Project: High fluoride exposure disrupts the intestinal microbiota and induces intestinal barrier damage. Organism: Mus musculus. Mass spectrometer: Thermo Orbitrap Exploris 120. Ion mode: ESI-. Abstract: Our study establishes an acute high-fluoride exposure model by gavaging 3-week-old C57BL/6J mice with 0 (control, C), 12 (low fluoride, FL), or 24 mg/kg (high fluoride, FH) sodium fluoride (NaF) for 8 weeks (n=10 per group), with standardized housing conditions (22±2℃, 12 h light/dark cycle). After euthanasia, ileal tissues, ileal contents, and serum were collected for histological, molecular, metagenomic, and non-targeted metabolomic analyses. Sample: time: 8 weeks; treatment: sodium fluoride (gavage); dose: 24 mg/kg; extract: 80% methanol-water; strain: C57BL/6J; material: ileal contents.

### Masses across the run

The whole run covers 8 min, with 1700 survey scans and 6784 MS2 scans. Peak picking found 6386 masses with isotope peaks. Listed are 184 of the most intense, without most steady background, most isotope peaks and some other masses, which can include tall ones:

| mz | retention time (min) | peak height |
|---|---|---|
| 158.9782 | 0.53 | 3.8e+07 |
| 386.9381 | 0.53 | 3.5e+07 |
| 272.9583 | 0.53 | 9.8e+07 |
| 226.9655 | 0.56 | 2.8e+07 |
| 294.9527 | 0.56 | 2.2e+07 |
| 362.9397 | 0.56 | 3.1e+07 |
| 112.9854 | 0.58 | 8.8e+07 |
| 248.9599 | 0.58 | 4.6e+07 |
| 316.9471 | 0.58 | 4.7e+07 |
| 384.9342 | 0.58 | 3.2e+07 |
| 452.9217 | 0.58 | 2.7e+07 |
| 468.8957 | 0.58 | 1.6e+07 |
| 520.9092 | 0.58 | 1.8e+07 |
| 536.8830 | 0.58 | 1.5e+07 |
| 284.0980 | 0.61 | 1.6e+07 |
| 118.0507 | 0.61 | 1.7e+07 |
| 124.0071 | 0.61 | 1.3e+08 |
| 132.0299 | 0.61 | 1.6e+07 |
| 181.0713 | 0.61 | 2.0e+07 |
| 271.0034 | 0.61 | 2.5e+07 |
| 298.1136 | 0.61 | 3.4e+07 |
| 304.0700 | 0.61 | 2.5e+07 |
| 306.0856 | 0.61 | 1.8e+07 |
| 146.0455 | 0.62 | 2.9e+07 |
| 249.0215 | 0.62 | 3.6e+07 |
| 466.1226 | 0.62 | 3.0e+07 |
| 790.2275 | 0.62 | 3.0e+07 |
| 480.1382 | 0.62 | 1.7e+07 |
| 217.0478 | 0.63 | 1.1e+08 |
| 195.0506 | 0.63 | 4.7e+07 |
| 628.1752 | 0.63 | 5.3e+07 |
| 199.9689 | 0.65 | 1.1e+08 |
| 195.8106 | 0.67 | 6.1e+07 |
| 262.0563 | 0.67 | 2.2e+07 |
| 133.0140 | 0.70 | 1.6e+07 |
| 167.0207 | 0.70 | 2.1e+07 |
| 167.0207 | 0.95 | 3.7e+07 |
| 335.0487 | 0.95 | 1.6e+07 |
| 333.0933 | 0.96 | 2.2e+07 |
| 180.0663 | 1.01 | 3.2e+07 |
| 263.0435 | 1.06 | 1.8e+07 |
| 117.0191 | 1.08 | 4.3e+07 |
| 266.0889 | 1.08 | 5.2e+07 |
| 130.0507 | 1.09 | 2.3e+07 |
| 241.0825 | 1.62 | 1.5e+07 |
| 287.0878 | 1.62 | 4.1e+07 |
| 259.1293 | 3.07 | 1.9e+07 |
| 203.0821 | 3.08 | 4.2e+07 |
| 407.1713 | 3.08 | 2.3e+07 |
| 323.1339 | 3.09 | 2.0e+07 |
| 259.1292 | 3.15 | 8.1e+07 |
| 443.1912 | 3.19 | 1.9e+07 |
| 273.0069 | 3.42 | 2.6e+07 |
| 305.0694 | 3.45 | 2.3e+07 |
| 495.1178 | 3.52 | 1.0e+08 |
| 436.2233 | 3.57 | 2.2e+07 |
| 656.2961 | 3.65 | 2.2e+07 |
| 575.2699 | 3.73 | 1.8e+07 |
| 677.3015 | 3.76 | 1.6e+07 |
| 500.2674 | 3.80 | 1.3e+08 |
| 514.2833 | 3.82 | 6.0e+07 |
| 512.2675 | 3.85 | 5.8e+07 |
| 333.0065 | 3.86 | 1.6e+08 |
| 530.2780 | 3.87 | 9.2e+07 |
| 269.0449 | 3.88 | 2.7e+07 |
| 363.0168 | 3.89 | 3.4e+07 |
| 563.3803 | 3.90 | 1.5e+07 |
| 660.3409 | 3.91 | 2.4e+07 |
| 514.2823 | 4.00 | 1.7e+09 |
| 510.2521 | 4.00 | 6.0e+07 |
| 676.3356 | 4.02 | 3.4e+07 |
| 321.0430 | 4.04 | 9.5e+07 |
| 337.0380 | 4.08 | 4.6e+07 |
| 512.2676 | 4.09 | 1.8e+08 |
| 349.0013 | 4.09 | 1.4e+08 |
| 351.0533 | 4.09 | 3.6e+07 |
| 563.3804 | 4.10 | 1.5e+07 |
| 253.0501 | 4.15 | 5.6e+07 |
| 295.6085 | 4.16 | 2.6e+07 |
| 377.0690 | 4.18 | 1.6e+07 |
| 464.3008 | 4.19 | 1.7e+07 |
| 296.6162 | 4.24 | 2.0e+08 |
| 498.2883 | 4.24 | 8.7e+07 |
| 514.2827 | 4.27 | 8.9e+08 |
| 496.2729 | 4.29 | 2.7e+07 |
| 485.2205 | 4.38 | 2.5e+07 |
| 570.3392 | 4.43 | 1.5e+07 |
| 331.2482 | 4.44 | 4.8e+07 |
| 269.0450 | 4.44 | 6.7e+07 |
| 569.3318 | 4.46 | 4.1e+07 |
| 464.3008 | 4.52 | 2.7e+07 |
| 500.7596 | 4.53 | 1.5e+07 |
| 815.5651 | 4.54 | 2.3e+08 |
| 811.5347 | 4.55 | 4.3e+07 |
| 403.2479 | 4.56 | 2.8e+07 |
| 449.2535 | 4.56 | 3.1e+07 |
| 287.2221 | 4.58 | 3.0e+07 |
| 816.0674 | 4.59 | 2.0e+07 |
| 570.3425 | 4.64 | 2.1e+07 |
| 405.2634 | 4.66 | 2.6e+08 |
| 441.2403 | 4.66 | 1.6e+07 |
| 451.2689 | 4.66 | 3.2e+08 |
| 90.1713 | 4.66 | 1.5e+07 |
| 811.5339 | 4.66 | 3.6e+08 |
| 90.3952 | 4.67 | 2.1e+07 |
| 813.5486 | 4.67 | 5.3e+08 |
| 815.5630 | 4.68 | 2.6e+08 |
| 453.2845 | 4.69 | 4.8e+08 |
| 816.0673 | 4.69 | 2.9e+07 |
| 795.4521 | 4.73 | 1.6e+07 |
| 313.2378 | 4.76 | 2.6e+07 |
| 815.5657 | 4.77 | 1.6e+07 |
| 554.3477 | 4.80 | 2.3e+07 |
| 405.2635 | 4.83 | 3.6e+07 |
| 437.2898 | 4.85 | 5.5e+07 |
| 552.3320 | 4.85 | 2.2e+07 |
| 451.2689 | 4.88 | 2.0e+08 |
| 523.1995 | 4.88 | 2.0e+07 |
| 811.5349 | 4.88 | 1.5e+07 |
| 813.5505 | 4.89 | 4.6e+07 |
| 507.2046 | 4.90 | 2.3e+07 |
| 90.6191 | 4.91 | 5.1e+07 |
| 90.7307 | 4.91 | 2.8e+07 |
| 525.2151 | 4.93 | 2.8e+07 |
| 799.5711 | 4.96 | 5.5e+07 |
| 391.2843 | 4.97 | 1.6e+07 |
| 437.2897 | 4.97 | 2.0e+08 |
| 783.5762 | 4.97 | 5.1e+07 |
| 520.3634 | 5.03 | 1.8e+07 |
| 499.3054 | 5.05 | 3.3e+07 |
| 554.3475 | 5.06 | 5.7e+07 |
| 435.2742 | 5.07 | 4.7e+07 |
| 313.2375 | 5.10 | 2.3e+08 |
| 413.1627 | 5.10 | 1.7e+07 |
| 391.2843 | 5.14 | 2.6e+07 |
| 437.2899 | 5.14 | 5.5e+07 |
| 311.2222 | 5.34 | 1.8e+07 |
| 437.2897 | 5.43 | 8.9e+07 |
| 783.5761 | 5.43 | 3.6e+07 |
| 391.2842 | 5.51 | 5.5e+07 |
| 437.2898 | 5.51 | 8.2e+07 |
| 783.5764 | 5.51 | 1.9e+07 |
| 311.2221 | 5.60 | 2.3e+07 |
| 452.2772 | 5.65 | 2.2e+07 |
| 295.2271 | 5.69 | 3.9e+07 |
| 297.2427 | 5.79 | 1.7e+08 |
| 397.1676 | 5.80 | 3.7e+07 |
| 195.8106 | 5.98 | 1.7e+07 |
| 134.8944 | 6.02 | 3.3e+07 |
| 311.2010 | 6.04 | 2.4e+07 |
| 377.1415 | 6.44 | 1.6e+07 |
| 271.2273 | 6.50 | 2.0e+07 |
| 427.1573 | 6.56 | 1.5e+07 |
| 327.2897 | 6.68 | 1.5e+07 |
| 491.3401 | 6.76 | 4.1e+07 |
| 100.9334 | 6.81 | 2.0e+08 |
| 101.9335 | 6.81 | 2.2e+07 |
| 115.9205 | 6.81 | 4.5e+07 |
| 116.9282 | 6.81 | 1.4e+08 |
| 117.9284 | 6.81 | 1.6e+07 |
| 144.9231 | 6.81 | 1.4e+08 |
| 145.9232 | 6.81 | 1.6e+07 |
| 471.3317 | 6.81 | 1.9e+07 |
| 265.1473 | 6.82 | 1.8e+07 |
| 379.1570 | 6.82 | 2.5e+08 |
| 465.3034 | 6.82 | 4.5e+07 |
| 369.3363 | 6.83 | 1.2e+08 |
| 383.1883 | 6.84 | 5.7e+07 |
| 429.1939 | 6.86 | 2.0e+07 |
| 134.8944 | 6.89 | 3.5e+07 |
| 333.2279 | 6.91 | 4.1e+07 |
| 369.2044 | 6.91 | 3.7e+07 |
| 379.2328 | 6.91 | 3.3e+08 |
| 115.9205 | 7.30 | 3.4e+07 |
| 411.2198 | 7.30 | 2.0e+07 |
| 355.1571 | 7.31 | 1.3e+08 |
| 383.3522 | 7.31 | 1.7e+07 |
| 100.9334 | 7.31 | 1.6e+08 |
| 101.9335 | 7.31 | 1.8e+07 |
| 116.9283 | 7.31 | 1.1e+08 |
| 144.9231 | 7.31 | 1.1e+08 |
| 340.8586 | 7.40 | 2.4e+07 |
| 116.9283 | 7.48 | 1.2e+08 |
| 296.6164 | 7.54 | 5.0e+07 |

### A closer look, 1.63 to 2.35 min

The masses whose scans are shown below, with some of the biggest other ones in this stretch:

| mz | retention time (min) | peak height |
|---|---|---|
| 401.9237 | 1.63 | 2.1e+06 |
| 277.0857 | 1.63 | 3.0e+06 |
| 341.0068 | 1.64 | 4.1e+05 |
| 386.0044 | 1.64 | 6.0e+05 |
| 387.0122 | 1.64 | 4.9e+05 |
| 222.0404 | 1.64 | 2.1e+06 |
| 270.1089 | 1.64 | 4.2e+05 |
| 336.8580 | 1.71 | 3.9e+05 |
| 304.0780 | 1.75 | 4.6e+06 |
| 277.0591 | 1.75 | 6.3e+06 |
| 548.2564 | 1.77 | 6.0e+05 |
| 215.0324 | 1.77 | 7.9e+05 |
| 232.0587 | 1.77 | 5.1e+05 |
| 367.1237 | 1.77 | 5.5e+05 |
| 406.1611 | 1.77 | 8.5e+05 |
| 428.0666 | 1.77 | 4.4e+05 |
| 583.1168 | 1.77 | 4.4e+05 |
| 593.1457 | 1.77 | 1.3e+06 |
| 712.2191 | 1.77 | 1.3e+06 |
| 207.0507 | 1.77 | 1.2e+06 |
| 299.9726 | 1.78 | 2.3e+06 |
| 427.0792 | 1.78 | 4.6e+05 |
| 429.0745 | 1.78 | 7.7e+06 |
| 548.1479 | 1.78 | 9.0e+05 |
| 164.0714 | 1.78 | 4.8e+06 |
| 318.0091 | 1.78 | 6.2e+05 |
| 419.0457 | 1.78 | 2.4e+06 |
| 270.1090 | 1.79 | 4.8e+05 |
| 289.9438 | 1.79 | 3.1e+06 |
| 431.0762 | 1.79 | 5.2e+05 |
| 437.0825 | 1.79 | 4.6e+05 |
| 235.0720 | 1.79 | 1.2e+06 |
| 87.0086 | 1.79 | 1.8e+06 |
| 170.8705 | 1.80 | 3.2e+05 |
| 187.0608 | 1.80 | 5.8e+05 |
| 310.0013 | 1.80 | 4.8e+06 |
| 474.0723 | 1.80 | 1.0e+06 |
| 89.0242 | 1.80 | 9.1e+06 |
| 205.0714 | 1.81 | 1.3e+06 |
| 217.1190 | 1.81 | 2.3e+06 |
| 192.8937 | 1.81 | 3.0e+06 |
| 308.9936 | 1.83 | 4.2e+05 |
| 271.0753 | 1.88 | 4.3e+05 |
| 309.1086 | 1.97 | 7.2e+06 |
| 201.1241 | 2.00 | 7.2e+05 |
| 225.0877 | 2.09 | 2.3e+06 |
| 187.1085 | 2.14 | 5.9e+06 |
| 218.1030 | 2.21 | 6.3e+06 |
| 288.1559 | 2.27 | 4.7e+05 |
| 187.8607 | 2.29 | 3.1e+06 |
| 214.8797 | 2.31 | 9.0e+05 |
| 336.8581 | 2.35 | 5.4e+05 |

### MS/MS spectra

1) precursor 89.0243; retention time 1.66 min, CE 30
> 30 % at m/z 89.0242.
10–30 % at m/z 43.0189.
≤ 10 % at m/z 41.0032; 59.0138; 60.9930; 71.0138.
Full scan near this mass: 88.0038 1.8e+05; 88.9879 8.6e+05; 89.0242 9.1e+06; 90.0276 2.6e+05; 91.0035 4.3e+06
Ion formula C3H5O3-; adduct and structure open. Possibly formed in the source. Confidence 1.00.
Peaks: 89.0242 = precursor; 71.0138 = C3H3O2- (H2O lost); 60.9930 = CHO3- (C2H4 lost); 59.0138 = C2H3O2- (CH2O lost); 43.0189 = C2H3O- (CH2O2 lost); 41.0032 = C2HO- (CH4O2 lost)

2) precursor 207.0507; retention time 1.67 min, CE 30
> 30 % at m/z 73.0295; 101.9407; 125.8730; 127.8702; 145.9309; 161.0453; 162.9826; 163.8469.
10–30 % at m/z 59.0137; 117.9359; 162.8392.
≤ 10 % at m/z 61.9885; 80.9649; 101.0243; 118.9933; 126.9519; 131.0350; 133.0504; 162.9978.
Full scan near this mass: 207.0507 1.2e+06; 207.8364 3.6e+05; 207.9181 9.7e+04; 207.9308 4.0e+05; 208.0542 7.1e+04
Ion formula C7H11O7-; adduct and structure open. Much of the strong signal is not assigned to this ion.

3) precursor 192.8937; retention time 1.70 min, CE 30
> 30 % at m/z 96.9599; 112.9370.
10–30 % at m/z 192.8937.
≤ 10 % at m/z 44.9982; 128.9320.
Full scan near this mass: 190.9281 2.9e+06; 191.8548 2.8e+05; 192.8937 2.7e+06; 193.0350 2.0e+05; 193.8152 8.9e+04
Reads as inorganic or metal-containing ion. Confidence 0.80.

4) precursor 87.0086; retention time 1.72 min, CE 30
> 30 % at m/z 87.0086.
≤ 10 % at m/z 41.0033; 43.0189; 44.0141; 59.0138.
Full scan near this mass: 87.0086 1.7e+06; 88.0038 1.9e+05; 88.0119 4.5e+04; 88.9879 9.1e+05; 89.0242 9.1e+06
Ion formula C3H3O3-; adduct and structure open. Confidence 1.00.
Peaks: 87.0086 = precursor; 59.0138 = C2H3O2- (CO lost); 43.0189 = C2H3O- (CO2 lost); 41.0033 = C2HO- (CH2O2 lost)

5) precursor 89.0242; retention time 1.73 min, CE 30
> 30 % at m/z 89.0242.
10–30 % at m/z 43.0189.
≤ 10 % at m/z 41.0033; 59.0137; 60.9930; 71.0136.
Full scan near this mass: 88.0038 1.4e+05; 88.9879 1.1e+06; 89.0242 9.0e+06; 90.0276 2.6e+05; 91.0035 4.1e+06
Ion formula C3H5O3-; adduct and structure open. Possibly formed in the source. Confidence 1.00.
Peaks: 89.0242 = precursor; 71.0136 = C3H3O2- (H2O lost); 60.9930 = CHO3- (C2H4 lost); 59.0137 = C2H3O2- (CH2O lost); 43.0189 = C2H3O- (CH2O2 lost); 41.0033 = C2HO- (CH4O2 lost)

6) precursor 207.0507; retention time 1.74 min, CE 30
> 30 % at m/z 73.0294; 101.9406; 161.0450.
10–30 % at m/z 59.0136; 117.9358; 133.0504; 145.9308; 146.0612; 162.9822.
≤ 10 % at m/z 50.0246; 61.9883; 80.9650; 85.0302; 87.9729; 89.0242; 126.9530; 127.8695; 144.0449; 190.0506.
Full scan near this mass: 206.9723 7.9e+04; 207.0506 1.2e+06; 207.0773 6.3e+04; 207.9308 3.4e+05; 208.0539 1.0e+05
Ion formula C7H11O7-; adduct and structure open. This scan alone may not settle the call. Confidence 0.96.
Peaks: 161.0450 = C6H9O5- (CH2O2 lost); 133.0504 = C5H9O4- (C2H2O3 lost); 89.0242 = C3H5O3-; 85.0302 = C4H5O2-; 73.0294 = C3H5O2-; 59.0136 = C2H3O2-

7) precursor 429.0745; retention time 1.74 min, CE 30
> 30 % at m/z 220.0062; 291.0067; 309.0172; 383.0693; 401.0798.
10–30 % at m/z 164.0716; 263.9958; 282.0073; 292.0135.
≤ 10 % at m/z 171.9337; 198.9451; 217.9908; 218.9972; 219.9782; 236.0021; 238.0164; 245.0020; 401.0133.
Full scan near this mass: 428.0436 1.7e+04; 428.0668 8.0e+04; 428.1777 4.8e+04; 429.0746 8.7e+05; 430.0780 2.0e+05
Neutral losses: CO to 401.0798, CH2O2 to 383.0693.

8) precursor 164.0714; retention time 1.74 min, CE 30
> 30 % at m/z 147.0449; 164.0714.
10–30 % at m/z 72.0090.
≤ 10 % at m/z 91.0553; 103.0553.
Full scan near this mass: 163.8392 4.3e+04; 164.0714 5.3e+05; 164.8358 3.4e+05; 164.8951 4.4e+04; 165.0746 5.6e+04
Ion formula C9H10NO2-; adduct and structure open. Confidence 1.00. Likely class: Carboxylic acids and derivatives.
Peaks: 164.0714 = precursor; 147.0449 = C9H7O2- (NH3 lost); 91.0553 = C7H7- (C2H3NO2 lost); 72.0090 = C2H2NO2- (C7H8 lost)

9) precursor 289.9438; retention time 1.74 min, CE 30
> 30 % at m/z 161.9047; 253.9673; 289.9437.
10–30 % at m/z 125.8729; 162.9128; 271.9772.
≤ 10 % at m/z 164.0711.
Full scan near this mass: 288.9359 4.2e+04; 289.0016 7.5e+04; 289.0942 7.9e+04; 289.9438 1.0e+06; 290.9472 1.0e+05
Reads as inorganic or metal-containing ion. Confidence 0.80.

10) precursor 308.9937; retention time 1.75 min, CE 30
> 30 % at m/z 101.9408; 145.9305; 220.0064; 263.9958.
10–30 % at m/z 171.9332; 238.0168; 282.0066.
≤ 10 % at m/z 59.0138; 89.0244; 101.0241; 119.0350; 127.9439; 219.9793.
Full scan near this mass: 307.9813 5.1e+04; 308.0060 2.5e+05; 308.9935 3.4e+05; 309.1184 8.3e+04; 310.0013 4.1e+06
Unassigned.

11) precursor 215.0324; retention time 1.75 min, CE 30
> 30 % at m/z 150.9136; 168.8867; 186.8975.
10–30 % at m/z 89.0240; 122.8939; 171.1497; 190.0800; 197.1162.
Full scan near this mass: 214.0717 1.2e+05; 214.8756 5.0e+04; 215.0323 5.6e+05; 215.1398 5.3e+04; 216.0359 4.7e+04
Reads as inorganic or metal-containing ion. Confidence 0.80.

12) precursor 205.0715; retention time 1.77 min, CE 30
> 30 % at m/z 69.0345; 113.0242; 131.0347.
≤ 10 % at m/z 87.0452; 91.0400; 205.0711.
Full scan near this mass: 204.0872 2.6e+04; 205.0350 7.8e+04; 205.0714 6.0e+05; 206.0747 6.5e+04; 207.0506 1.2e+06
Ion formula C8H13O6-; adduct and structure open. Confidence 1.00.
Peaks: 205.0711 = precursor; 131.0347 = C5H7O4- (C3H6O2 lost); 113.0242 = C5H5O3- (C3H8O3 lost); 91.0400 = C3H7O3-; 87.0452 = C4H7O2-; 69.0345 = C4H5O-

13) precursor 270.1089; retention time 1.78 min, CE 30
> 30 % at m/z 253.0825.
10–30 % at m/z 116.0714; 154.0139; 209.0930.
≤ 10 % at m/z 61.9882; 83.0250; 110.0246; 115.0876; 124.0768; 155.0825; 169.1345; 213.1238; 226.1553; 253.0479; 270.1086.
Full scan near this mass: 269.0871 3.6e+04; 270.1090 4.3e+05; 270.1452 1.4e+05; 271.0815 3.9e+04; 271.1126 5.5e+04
Ion formula probably C11H16N3O5-. Confidence 0.83.
Peaks: 270.1086 = precursor; 253.0825 = C11H13N2O5- (NH3 lost); 209.0930 = C10H13N2O3- (CH3NO2 lost); 155.0825 = C7H11N2O2-; 154.0139 = C6H4NO4-; 124.0768 = C7H10NO-; 116.0714 = C5H10NO2-; 115.0876 = C5H11N2O-; 110.0246 = C5H4NO2-; 83.0250 = C3H3N2O-

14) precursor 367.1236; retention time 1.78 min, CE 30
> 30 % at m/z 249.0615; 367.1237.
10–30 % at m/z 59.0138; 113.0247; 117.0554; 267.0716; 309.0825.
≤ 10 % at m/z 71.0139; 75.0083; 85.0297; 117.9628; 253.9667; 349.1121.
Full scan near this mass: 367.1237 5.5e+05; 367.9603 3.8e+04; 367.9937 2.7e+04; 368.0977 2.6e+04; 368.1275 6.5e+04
Ion formula C14H23O11-; adduct and structure open. Confidence 0.99.
Peaks: 367.1237 = precursor; 309.0825 = C11H17O10- (C3H6O lost); 267.0716 = C9H15O9-; 249.0615 = C9H13O8-; 117.0554 = C5H9O3-; 113.0247 = C5H5O3-; 85.0297 = C4H5O2-; 75.0083 = C2H3O3-; 71.0139 = C3H3O2-; 59.0138 = C2H3O2-

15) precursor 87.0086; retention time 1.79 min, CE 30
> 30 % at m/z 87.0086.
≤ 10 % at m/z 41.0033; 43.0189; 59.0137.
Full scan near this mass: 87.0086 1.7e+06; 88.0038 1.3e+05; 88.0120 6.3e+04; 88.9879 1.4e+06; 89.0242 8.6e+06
Ion formula C3H3O3-; adduct and structure open. Confidence 1.00.
Peaks: 87.0086 = precursor; 59.0137 = C2H3O2- (CO lost); 43.0189 = C2H3O- (CO2 lost); 41.0033 = C2HO- (CH2O2 lost)

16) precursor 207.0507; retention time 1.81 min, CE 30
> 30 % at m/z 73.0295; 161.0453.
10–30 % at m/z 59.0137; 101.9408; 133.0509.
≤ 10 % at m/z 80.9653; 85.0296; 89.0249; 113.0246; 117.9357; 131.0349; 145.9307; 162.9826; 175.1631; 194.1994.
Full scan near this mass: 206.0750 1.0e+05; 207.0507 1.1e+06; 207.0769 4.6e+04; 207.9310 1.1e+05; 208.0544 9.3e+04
Ion formula C7H11O7-; adduct and structure open. Confidence 1.00.
Peaks: 161.0453 = C6H9O5- (CH2O2 lost); 133.0509 = C5H9O4- (C2H2O3 lost); 131.0349 = C5H7O4- (C2H4O3 lost); 113.0246 = C5H5O3- (C2H6O4 lost); 89.0249 = C3H5O3-; 85.0296 = C4H5O2-; 73.0295 = C3H5O2-; 59.0137 = C2H3O2-

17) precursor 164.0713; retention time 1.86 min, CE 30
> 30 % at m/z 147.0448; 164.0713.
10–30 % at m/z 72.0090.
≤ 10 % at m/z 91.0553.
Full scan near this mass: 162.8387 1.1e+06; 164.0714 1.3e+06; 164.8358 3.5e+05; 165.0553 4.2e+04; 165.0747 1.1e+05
C9H11NO2, seen as [M-H]-; assigned to Phenylalanine, NC(Cc1ccccc1)C(=O)O. Confidence 0.97. Likely class: Carboxylic acids and derivatives.
Peaks: 164.0713 = precursor; 147.0448 = C9H7O2- (NH3 lost); 72.0090 = C2H2NO2- (C7H8 lost)
Possible structures for C9H11NO2 [M-H]- (probability): Phenylalanine, NC(Cc1ccccc1)C(=O)O (0.97); other (0.03)

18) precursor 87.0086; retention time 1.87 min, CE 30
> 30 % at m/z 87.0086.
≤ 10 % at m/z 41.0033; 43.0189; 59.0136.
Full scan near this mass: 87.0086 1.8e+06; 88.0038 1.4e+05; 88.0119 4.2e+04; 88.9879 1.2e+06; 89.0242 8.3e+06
Ion formula C3H3O3-; adduct and structure open. Confidence 1.00.
Peaks: 87.0086 = precursor; 59.0136 = C2H3O2- (CO lost); 43.0189 = C2H3O- (CO2 lost); 41.0033 = C2HO- (CH2O2 lost)

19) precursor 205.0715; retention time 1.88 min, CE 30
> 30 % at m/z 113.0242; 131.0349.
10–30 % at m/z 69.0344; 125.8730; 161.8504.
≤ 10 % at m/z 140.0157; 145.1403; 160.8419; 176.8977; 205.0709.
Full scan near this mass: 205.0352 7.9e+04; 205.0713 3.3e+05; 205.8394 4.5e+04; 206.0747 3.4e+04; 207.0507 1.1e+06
Ion formula C8H13O6-; adduct and structure open. Confidence 1.00.
Peaks: 205.0709 = precursor; 131.0349 = C5H7O4- (C3H6O2 lost); 113.0242 = C5H5O3- (C3H8O3 lost); 69.0344 = C4H5O-

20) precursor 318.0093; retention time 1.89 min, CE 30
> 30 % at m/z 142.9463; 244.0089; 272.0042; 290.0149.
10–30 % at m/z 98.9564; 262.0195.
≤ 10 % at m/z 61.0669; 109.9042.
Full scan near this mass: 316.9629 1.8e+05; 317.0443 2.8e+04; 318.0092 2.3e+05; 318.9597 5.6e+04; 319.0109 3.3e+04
Formula only (level 4): ion C10H8NO11-; adduct uncertain.
Peaks: 290.0149 = C9H8NO10- (CO lost); 272.0042 = C9H6NO9- (CH2O2 lost); 262.0195 = C8H8NO9- (C2O2 lost); 244.0089 = C8H6NO8- (C2H2O3 lost)

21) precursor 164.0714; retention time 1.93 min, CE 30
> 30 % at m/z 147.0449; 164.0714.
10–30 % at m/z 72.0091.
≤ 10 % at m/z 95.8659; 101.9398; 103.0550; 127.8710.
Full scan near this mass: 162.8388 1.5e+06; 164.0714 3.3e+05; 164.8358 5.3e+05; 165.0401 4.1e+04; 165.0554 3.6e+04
C9H11NO2, seen as [M-H]-; assigned to Phenylalanine, NC(Cc1ccccc1)C(=O)O. Confidence 0.97. Likely class: Carboxylic acids and derivatives.
Peaks: 164.0714 = precursor; 147.0449 = C9H7O2- (NH3 lost); 72.0091 = C2H2NO2- (C7H8 lost)
Possible structures for C9H11NO2 [M-H]- (probability): Phenylalanine, NC(Cc1ccccc1)C(=O)O (0.97); other (0.03)

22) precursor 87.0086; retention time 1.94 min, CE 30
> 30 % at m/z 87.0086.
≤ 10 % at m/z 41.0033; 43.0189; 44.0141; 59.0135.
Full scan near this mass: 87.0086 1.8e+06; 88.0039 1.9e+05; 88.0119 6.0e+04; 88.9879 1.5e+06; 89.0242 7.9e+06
Ion formula C3H3O3-; adduct and structure open. Confidence 1.00.
Peaks: 87.0086 = precursor; 59.0135 = C2H3O2- (CO lost); 43.0189 = C2H3O- (CO2 lost); 41.0033 = C2HO- (CH2O2 lost)

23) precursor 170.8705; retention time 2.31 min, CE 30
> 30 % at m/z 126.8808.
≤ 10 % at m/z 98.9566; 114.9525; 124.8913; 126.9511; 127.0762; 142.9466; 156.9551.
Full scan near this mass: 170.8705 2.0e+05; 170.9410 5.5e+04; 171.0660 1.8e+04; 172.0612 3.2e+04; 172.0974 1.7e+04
Reads as inorganic or metal-containing ion. Confidence 0.80.

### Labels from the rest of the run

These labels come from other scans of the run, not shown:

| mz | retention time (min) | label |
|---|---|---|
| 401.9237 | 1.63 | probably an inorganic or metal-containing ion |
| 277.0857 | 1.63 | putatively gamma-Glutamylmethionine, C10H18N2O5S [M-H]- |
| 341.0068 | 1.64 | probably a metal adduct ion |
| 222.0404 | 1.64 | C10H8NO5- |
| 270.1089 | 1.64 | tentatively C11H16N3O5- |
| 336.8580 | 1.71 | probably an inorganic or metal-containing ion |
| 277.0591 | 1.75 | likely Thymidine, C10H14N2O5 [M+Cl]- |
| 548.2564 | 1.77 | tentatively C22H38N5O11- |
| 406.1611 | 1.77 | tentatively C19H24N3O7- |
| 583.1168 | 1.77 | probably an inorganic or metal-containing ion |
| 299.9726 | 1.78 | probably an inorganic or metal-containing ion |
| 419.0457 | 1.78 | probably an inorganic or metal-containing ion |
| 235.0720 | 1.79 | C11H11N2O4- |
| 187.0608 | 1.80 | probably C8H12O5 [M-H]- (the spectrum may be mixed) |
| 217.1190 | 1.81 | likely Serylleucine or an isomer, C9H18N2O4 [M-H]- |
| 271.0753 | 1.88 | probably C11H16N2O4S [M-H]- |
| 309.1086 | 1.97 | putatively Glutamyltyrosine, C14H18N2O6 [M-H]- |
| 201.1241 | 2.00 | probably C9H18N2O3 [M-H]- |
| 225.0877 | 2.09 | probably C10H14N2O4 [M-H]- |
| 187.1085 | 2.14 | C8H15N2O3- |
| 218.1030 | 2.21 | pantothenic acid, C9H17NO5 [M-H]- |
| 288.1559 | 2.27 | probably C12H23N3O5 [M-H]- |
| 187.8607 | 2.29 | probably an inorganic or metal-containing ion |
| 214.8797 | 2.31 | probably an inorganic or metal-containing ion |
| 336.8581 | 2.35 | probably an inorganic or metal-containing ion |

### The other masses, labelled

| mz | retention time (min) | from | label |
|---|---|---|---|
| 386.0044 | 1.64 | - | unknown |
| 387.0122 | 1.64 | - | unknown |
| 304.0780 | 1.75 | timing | probably [M+NO3]- of the molecule that gives 277.0591 (likely Thymidine) |
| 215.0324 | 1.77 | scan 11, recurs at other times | probably an inorganic or metal-containing ion (perhaps background, or a peak's tail) |
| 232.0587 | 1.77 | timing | probably [M-H+HCOONa]- of the molecule that gives 164.0714 (Phenylalanine) |
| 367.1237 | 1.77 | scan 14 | C14H23O11- |
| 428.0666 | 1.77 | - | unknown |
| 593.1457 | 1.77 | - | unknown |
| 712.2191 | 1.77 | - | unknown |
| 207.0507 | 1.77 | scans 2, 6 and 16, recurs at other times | probably C7H11O7- (the spectrum may be mixed) (perhaps background, or a peak's tail) |
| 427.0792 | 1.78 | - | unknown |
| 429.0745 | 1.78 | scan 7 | unknown |
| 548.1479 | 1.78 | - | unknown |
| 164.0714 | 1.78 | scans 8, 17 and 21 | Phenylalanine, C9H11NO2 [M-H]- |
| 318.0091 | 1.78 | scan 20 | C10H8NO11- |
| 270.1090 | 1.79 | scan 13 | tentatively C11H16N3O5- |
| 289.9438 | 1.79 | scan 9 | probably an inorganic or metal-containing ion |
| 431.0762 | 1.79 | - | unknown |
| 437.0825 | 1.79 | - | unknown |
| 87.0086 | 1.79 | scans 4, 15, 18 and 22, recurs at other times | C3H3O3- (perhaps background, or a peak's tail) |
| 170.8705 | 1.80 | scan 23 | probably an inorganic or metal-containing ion |
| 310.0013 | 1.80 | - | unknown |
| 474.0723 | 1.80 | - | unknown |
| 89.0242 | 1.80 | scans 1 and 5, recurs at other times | C3H5O3- (perhaps background, or a peak's tail) |
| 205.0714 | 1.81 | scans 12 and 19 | C8H13O6- |
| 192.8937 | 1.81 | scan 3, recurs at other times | probably an inorganic or metal-containing ion (perhaps background, or a peak's tail) |
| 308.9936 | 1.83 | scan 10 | unknown |

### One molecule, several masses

- At 1.75 min, 2 masses probably come from one molecule, likely Thymidine (C10H14N2O5): 277.0591 [M+Cl]- and 304.0780 [M+NO3]-.
- At 1.78 min, 2 masses probably come from one molecule, Phenylalanine (C9H11NO2): 164.0714 [M-H]- and 232.0587 [M-H+HCOONa]-.